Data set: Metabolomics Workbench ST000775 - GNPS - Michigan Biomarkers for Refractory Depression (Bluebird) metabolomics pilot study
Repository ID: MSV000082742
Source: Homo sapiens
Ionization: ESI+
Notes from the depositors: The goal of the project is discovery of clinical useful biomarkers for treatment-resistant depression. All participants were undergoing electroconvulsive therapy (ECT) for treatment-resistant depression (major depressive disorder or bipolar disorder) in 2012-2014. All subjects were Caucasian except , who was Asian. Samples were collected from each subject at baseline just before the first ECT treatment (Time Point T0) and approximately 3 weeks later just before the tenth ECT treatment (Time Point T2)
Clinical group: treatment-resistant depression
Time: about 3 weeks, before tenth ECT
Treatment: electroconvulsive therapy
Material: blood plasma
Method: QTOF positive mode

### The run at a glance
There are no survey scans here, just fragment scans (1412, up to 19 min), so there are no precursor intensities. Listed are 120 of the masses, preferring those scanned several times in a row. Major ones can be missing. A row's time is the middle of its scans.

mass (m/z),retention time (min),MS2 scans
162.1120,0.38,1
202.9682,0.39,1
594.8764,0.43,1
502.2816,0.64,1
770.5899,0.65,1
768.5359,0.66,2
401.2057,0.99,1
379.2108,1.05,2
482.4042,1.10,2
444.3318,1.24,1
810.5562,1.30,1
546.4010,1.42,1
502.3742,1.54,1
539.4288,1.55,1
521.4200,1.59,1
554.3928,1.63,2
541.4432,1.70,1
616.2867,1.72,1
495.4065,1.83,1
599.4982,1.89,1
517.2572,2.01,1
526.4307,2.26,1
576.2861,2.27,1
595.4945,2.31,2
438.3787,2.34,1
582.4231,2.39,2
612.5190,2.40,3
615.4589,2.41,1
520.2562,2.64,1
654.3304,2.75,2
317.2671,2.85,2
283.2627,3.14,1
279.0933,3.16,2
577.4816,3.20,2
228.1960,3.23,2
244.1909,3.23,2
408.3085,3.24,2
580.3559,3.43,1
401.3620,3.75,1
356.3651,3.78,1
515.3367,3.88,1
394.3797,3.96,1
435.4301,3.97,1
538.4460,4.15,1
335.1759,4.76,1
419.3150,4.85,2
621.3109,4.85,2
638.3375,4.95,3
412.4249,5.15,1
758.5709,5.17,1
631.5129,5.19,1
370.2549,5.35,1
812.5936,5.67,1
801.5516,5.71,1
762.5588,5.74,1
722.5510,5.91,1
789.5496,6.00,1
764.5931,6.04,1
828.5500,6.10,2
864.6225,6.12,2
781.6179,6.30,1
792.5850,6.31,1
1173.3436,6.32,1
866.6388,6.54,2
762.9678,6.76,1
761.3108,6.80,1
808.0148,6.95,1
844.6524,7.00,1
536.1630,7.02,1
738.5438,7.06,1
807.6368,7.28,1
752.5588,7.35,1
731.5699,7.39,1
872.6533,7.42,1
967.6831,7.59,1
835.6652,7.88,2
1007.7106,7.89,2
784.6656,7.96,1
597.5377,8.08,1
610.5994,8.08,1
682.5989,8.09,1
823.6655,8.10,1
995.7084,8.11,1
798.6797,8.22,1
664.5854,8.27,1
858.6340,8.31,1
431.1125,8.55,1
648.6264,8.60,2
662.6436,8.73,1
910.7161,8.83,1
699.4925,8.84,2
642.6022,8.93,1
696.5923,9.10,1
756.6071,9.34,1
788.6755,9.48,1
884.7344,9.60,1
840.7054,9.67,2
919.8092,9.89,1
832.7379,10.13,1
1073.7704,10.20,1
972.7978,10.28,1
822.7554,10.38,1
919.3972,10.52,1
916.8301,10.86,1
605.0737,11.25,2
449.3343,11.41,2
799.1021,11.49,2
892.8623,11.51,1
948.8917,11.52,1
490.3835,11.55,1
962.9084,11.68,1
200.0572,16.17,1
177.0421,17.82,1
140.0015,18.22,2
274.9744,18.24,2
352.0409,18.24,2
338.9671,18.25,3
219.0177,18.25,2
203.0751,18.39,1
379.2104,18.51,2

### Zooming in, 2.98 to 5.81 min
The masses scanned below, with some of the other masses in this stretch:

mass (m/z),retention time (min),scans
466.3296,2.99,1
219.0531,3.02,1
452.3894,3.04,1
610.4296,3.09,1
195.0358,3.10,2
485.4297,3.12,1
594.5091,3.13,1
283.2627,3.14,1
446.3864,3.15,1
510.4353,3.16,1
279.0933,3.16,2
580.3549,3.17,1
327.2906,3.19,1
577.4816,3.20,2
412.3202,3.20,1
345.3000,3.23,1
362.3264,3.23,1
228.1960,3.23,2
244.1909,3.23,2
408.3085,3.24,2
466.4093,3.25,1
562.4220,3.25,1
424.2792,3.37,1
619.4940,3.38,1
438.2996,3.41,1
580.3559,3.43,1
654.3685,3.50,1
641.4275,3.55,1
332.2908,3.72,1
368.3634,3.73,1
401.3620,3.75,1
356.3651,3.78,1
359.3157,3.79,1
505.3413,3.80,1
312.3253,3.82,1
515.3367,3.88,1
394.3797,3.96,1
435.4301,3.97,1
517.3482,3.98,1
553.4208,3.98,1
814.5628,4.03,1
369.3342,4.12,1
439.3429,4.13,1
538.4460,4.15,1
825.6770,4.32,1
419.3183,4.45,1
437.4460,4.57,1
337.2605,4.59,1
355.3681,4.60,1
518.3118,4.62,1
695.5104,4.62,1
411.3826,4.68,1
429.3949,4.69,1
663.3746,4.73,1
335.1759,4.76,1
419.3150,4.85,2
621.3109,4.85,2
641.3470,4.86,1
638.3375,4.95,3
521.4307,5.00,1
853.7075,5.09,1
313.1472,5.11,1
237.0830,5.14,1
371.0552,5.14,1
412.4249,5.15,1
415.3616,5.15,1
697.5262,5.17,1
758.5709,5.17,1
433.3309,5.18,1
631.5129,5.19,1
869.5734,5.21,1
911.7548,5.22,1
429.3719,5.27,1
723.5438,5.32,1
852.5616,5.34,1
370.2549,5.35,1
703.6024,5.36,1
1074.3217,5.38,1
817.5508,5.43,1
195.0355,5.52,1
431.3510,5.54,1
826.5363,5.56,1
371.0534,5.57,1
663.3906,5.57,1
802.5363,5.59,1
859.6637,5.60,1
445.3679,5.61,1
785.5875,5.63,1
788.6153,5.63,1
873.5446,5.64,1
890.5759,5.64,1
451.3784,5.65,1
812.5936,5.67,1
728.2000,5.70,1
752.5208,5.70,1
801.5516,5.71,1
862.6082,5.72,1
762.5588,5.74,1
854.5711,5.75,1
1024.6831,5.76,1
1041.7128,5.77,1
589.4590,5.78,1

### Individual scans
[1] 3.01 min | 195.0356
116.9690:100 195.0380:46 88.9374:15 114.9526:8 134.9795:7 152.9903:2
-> Reads as inorganic or metal-containing ion. Estimated probability 0.80.

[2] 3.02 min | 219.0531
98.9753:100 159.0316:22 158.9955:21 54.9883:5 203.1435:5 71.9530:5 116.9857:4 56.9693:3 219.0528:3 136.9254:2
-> Reads as metal adduct ion. Estimated probability 0.60.

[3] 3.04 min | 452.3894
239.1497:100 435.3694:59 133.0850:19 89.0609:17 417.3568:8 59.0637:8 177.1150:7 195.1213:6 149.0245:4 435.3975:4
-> Tentatively CCCCCCCCCCCCCCOCCOCCOCCOCCOCCO or a related isomer (C24H50O6, [M+NH4]+). Estimated probability 0.51.
Structure candidates for C24H50O6 [M+NH4]+, most likely first:
- CCCCCCCCCCCCCCOCCOCCOCCOCCOCCO: 43%
- CCCCCCCCCCCCC(C)OCCOCCOCCOCCOCCO (in silico): 5%
- something else: 52%
Fragment ions:
- m/z 239.1497 C10H23O6+
- m/z 417.3568 C24H49O5+
- m/z 435.3694 C24H51O6+

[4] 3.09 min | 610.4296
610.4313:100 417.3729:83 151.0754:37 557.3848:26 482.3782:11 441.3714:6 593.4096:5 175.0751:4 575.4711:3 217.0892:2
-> Ion C34H60NO8+, likely [M+NH4]+ of C34H56O8; structure open. Estimated probability 1.00.
Structure candidates for C34H56O8 [M+NH4]+, most likely first:
- Cc1c(OC2OC(C(=O)O)C(O)C(O)C2O)cc2c(c1C)OC(C)(CCCC(C)CCCC(C)CCCC(C)C)CC2 (in silico): 19%
- something else: 81%
Fragment ions:
- m/z 151.0754 C9H11O2+
- m/z 175.0751 C11H11O2+
- m/z 417.3729 C28H49O2+
- m/z 441.3714 C30H49O2+
- m/z 557.3848 C34H53O6+
- m/z 593.4096 C34H57O8+
- m/z 610.4313 precursor

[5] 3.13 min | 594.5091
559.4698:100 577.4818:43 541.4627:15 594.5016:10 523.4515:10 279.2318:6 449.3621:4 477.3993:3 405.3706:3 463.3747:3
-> Ion C36H68NO5+, likely [M+NH4]+ of C36H64O5; structure open. Estimated probability 0.87.
Fragment ions:
- m/z 279.2318 C18H31O2+
- m/z 523.4515 C36H59O2+
- m/z 541.4627 C36H61O3+
- m/z 559.4698 C36H63O4+
- m/z 577.4818 C36H65O5+

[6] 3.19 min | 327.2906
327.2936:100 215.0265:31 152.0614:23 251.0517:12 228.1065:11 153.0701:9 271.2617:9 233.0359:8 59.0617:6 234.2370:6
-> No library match. No confident formula. Small ions: 59.0617 C2H7N2+.

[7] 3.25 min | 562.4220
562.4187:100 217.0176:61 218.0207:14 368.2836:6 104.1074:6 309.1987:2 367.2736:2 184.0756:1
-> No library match. Ranked ion formulas (unconfirmed): C30H61NO6P+, score 0.58. Top candidate: [M+H]+ of C30H60NO6P. Small ions: 104.1074 C5H14NO+.

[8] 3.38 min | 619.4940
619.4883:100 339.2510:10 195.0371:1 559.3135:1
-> Best ion formula, uncertain: C36H68NaO6+. A better scan would help confirm this. Estimated probability 0.70.
Fragment ions:
- m/z 339.2510 C18H36NaO4+
- m/z 619.4883 precursor

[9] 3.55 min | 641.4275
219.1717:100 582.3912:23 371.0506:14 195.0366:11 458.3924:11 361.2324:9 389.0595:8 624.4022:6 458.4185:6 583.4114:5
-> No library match. Ranked ion formulas (unconfirmed): C36H57N4O6+, score 0.18.

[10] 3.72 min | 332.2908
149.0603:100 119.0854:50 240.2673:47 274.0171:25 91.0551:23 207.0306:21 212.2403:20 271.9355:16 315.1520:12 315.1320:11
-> Best ion formula, uncertain: C20H39NNaO+. This ion alone may not settle the call.

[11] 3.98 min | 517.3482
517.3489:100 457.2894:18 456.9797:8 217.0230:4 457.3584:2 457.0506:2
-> Best ion formula, uncertain: C29H50NaO6+. This ion alone may not settle the call.

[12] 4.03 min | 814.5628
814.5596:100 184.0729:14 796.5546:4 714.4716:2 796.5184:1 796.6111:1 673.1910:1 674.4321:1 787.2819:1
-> Ion C44H81NO10P+, likely [M+H]+ of C44H80NO10P; structure open. Estimated probability 0.77.
Fragment ions:
- m/z 184.0729 C5H15NO4P+
- m/z 714.4716 C38H69NO9P+
- m/z 796.5546 C44H79NO9P+
- m/z 814.5596 precursor

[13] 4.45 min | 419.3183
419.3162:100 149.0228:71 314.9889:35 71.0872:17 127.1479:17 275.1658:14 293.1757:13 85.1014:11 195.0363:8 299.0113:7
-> Ion C26H43O4+, likely [M+H]+ of C26H42O4; structure open. A better scan would help confirm this. Estimated probability 0.74.
Structure candidates for C26H42O4 [M+H]+, most likely first:
- Diisononyl phthalate, CC(C)CCCCCCOC(=O)c1ccccc1C(=O)OCCCCCCC(C)C: 19%
- Bis(3,5,5-trimethylhexyl) phthalate, CC(CCOC(=O)c1ccccc1C(=O)OCCC(C)CC(C)(C)C)CC(C)(C)C: 8%
- bis(3,4,5-trimethylhexyl) benzene-1,2-dicarboxylate, CC(C)C(C)C(C)CCOC(=O)c1ccccc1C(=O)OCCC(C)C(C)C(C)C: 4%
- bis(3,5,5-trimethylhexyl) benzene-1,4-dicarboxylate, CC(CCOC(=O)c1ccc(C(=O)OCCC(C)CC(C)(C)C)cc1)CC(C)(C)C: 3%
- something else: 66%
Fragment ions:
- m/z 85.1014 C6H13+
- m/z 127.1479 C9H19+
- m/z 149.0228 C8H5O3+
- m/z 275.1658 C17H23O3+
- m/z 293.1757 C17H25O4+
- m/z 419.3162 precursor

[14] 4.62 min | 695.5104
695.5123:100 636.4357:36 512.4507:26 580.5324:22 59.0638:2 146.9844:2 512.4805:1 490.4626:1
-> Lipid SM 32:2;O2 (C37H73N2O6P, [M+Na]+); chains and positions are not fixed. Estimated probability 0.96.
Fragment ions:
- m/z 146.9844 C4H4O4P+
- m/z 512.4507 C34H58NO2+
- m/z 636.4357 C34H64NNaO6P+
- m/z 695.5123 precursor

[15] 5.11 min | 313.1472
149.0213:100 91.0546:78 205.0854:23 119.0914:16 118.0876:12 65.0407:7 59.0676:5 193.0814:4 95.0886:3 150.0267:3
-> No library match. No confident formula. Small ions: 118.0876 C5H12NO2+, 91.0546 C7H7+.

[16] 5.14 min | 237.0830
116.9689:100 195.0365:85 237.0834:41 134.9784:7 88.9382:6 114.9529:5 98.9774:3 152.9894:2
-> Reads as inorganic or metal-containing ion. Estimated probability 0.93.

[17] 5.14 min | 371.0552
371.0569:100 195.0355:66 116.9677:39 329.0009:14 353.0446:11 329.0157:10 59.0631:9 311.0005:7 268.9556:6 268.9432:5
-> Reads as metal adduct ion. Estimated probability 0.78.

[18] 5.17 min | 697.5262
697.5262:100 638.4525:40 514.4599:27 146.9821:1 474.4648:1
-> Lipid SM 32:1;O2 (C37H75N2O6P, [M+Na]+); chains and positions are not fixed. Estimated probability 0.97.
Fragment ions:
- m/z 638.4525 C34H66NNaO6P+
- m/z 697.5262 precursor

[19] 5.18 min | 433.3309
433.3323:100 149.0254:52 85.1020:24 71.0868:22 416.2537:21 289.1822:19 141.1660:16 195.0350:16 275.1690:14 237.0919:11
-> Best ion formula, uncertain: C27H45O4+. A better scan would help confirm this.

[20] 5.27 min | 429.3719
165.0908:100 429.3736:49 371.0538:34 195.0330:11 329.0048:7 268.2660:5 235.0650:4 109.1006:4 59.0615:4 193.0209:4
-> Best ion formula, uncertain: C29H49O2+. A better scan would help confirm this. Estimated probability 0.89.
Fragment ions:
- m/z 109.1006 C8H13+
- m/z 165.0908 C10H13O2+
- m/z 429.3736 precursor

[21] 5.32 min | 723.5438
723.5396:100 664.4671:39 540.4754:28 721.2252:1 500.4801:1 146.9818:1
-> Tentatively the lipid SM 34:2;O2 (C39H77N2O6P, [M+Na]+). Estimated probability 0.55.
Fragment ions:
- m/z 664.4671 C36H68NNaO6P+
- m/z 723.5396 precursor

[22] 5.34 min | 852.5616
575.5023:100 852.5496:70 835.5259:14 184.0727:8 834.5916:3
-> Ion C43H83NO13P+, likely [M+NH4]+ of C43H79O13P; structure open. Estimated probability 0.97.
Fragment ions:
- m/z 184.0727 C5H15NO4P+
- m/z 575.5023 C37H67O4+

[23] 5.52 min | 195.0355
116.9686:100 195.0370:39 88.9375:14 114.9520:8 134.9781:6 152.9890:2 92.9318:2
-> Reads as inorganic or metal-containing ion. Estimated probability 0.80.

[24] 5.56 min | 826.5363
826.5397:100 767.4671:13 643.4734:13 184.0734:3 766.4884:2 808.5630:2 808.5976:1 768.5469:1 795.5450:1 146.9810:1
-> Ion C46H78NNaO8P+, likely [M+Na]+ of C46H78NO8P; structure open. Estimated probability 0.96.
Fragment ions:
- m/z 146.9810 C2H5NaO4P+
- m/z 767.4671 C43H69NaO8P+
- m/z 826.5397 precursor

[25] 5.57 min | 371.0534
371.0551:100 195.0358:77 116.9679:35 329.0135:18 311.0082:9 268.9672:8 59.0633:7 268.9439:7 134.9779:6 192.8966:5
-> Reads as metal adduct ion. Estimated probability 0.78.

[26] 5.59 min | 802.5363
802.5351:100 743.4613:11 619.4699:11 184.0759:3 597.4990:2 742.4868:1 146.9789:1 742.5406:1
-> Likely the lipid PC 36:5 (C44H78NO8P, [M+Na]+). Estimated probability 0.84.
Fragment ions:
- m/z 184.0759 C12H10NO+
- m/z 743.4613 C41H69NaO8P+
- m/z 802.5351 precursor

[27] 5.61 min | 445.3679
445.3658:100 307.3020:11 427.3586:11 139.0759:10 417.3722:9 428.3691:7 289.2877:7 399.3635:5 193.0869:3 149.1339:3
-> Ion formula C29H49O3+; adduct and structure open. Estimated probability 0.98.
Fragment ions:
- m/z 139.0759 C8H11O2+
- m/z 149.1339 C11H17+
- m/z 193.0869 C11H13O3+
- m/z 289.2877 C21H37+
- m/z 307.3020 C21H39O+
- m/z 399.3635 C28H47O+
- m/z 417.3722 C28H49O2+
- m/z 427.3586 C29H47O2+
- m/z 445.3658 precursor

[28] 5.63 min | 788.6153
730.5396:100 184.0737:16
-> Tentatively the lipid PC 36:1 (C44H86NO8P, [M+H]+). Estimated probability 0.68.
Fragment ions:
- m/z 184.0737 C5H15NO4P+
- m/z 730.5396 C40H77NO8P+

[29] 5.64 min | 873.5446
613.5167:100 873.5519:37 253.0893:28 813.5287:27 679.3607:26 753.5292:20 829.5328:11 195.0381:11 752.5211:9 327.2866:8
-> Ion C46H82O13P+, likely [M+H]+ of C46H81O13P; structure open. Estimated probability 0.86. Class: Glycerophospholipids.
Fragment ions:
- m/z 753.5292 C39H78O11P+
- m/z 813.5287 C44H78O11P+
- m/z 873.5519 precursor

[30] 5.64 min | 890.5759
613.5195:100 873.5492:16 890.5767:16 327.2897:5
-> Elutes with scan 29, and together they fit one molecule, C46H81O13P, as [M+H]+ there and [M+NH4]+ here. The ion is then C46H85NO13P+.
Fragment ions:
- m/z 327.2897 C20H39O3+
- m/z 613.5195 C40H69O4+
- m/z 873.5492 C46H82O13P+
- m/z 890.5767 precursor

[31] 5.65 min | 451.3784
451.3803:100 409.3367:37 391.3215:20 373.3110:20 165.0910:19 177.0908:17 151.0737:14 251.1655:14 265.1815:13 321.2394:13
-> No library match. No confident formula.

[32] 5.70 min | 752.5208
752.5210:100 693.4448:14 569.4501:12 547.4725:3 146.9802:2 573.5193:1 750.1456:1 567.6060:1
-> Ion C40H76NNaO8P+, likely [M+Na]+ of C40H76NO8P; structure open. Estimated probability 0.98. Class: Glycerophospholipids.
Fragment ions:
- m/z 693.4448 C37H67NaO8P+
- m/z 752.5210 precursor

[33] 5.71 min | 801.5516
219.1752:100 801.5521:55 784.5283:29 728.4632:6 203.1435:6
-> Tentatively Irganox 3114, CC(C)(C)c1cc(Cn2c(=O)n(Cc3cc(C(C)(C)C)c(O)c(C(C)(C)C)c3)c(=O)n(Cc3cc(C(C)(C)C)c(O)c(C(C)(C)C)c3)c2=O)cc(C(C)(C)C)c1O (C48H69N3O6, [M+NH4]+). Estimated probability 0.66. Class: Benzene and substituted derivatives.
Structure candidates for C48H69N3O6 [M+NH4]+, most likely first:
- Irganox 3114, CC(C)(C)c1cc(Cn2c(=O)n(Cc3cc(C(C)(C)C)c(O)c(C(C)(C)C)c3)c(=O)n(Cc3cc(C(C)(C)C)c(O)c(C(C)(C)C)c3)c2=O)cc(C(C)(C)C)c1O: 66%
- something else: 34%
Fragment ions:
- m/z 203.1435 C14H19O+
- m/z 219.1752 C15H23O+
- m/z 728.4632 C44H62N3O6+
- m/z 784.5283 C48H70N3O6+
- m/z 801.5521 precursor

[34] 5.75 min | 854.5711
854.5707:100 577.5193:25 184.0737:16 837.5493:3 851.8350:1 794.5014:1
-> Best ion formula, uncertain: C43H85NO13P+. Estimated probability 0.59.
Fragment ions:
- m/z 184.0737 C5H15NO4P+
- m/z 577.5193 C37H69O4+
- m/z 837.5493 C43H82O13P+
- m/z 854.5707 precursor

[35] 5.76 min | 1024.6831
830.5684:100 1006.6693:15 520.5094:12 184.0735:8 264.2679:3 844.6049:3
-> Best ion formula, uncertain: C52H98NO18+. This ion alone may not settle the call. Estimated probability 0.52.
Fragment ions:
- m/z 830.5684 C44H80NO13+
- m/z 1006.6693 C52H96NO17+

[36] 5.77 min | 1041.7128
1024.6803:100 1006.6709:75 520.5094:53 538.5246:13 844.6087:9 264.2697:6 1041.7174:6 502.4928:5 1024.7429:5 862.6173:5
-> Ion C52H101N2O18+, likely [M+NH4]+ of C52H97NO18; structure open. Estimated probability 0.98. Class: Sphingolipids.
Fragment ions:
- m/z 264.2697 C18H34N+
- m/z 862.6173 C42H88NO16+
- m/z 1006.6709 C52H96NO17+
- m/z 1024.6803 C52H98NO18+
- m/z 1041.7174 precursor

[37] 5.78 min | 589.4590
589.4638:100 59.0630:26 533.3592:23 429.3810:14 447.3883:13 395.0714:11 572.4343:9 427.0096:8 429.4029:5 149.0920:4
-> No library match. No confident formula. Losses from the precursor: NH3 to 572.4343. Small ions: 149.0920 C5H13N2O3+.

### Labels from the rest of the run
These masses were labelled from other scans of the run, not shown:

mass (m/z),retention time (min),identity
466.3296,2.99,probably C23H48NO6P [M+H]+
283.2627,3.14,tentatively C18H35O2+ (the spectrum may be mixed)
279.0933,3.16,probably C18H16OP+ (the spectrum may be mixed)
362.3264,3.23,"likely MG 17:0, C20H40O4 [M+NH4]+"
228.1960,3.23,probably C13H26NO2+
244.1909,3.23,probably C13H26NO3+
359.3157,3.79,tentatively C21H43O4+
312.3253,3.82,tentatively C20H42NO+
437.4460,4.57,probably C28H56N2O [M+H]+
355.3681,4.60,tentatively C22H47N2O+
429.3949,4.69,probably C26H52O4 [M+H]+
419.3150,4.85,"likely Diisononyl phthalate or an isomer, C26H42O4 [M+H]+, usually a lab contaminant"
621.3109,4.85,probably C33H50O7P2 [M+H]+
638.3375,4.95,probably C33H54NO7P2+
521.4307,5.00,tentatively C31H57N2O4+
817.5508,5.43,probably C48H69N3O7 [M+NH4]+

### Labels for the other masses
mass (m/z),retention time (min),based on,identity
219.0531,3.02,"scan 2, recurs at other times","probably a metal adduct ion (perhaps background, or a peak's tail)"
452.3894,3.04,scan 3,"tentatively CCCCCCCCCCCCCCOCCOCCOCCOCCOCCO or an isomer, C24H50O6 [M+NH4]+, usually a lab contaminant"
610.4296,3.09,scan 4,probably C34H56O8 [M+NH4]+
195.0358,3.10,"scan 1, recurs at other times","probably an inorganic or metal-containing ion (perhaps background, or a peak's tail)"
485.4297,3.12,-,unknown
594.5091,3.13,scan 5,probably C36H64O5 [M+NH4]+
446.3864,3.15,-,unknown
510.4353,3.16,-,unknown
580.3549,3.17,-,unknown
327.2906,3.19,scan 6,unknown
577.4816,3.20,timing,probably [M+H]+ of the molecule that gives 594.5091 (C36H64O5)
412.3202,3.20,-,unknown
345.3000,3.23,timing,probably [M+H]+ of the molecule that gives 362.3264 (likely MG 17:0)
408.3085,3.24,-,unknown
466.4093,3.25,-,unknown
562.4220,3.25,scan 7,unknown
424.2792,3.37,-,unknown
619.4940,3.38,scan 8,tentatively C36H68NaO6+
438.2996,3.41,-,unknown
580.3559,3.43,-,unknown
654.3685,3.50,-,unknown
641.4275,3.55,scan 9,unknown
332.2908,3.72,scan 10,tentatively C20H39NNaO+
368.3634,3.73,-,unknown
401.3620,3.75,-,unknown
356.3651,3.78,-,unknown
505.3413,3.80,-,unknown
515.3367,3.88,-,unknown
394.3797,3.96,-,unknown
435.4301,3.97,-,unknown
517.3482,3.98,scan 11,tentatively C29H50NaO6+
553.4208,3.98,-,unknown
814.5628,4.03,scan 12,probably C44H80NO10P [M+H]+
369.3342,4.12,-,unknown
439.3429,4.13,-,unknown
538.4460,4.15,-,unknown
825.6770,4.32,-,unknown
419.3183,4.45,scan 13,probably C26H42O4 [M+H]+
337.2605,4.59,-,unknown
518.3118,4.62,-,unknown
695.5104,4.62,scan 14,"SM 32:2;O2, C37H73N2O6P [M+Na]+"
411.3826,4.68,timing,probably [M+H-H2O]+ of the molecule that gives 429.3949 (C26H52O4)
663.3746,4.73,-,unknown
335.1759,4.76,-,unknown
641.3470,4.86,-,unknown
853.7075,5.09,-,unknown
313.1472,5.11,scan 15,unknown
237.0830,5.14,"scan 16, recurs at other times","probably an inorganic or metal-containing ion (perhaps background, or a peak's tail)"
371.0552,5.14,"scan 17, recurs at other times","probably a metal adduct ion (perhaps background, or a peak's tail)"
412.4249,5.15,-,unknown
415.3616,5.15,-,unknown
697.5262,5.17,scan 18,"SM 32:1;O2, C37H75N2O6P [M+Na]+"
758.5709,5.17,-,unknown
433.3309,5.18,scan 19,tentatively C27H45O4+
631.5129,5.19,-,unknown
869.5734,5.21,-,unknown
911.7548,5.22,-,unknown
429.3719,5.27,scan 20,tentatively C29H49O2+
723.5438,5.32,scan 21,"tentatively SM 34:2;O2, C39H77N2O6P [M+Na]+"
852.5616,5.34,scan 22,probably C43H79O13P [M+NH4]+
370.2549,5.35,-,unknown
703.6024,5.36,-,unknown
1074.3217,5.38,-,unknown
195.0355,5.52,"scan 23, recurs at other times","probably an inorganic or metal-containing ion (perhaps background, or a peak's tail)"
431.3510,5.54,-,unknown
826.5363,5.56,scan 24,probably C46H78NO8P [M+Na]+
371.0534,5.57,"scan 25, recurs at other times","probably a metal adduct ion (perhaps background, or a peak's tail)"
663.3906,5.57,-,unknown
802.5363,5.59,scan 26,"likely PC 36:5, C44H78NO8P [M+Na]+"
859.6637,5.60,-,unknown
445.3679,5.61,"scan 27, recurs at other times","C29H49O3+ (perhaps background, or a peak's tail)"
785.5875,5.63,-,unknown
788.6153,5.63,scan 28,"tentatively PC 36:1, C44H86NO8P [M+H]+"
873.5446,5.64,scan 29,probably C46H81O13P [M+H]+
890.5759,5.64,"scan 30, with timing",probably [M+NH4]+ of the molecule that gives 873.5446 (C46H81O13P)
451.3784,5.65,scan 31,unknown
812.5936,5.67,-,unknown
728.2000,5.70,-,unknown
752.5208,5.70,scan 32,probably C40H76NO8P [M+Na]+
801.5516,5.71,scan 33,"tentatively Irganox 3114, C48H69N3O6 [M+NH4]+, usually a lab contaminant"
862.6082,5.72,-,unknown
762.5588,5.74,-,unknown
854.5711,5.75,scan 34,tentatively C43H85NO13P+
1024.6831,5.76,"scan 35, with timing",probably [M+H]+ of the molecule that gives 1041.7128 (C52H97NO18)
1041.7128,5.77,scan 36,probably C52H97NO18 [M+NH4]+
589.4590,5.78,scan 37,unknown

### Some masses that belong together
- At 3.13 min, 2 masses probably come from one molecule, C36H64O5: 594.5091 [M+NH4]+ and 577.4816 [M+H]+.
- At 3.23 min, 2 masses probably come from one molecule, likely MG 17:0 (C20H40O4): 362.3264 [M+NH4]+ and 345.3000 [M+H]+.
- At 4.69 min, 2 masses probably come from one molecule, C26H52O4: 429.3949 [M+H]+ and 411.3826 [M+H-H2O]+.
- At 5.64 min, 2 masses probably come from one molecule, C46H81O13P: 873.5446 [M+H]+ and 890.5759 [M+NH4]+.
- At 5.77 min, 2 masses probably come from one molecule, C52H97NO18: 1041.7128 [M+NH4]+ and 1024.6831 [M+H]+.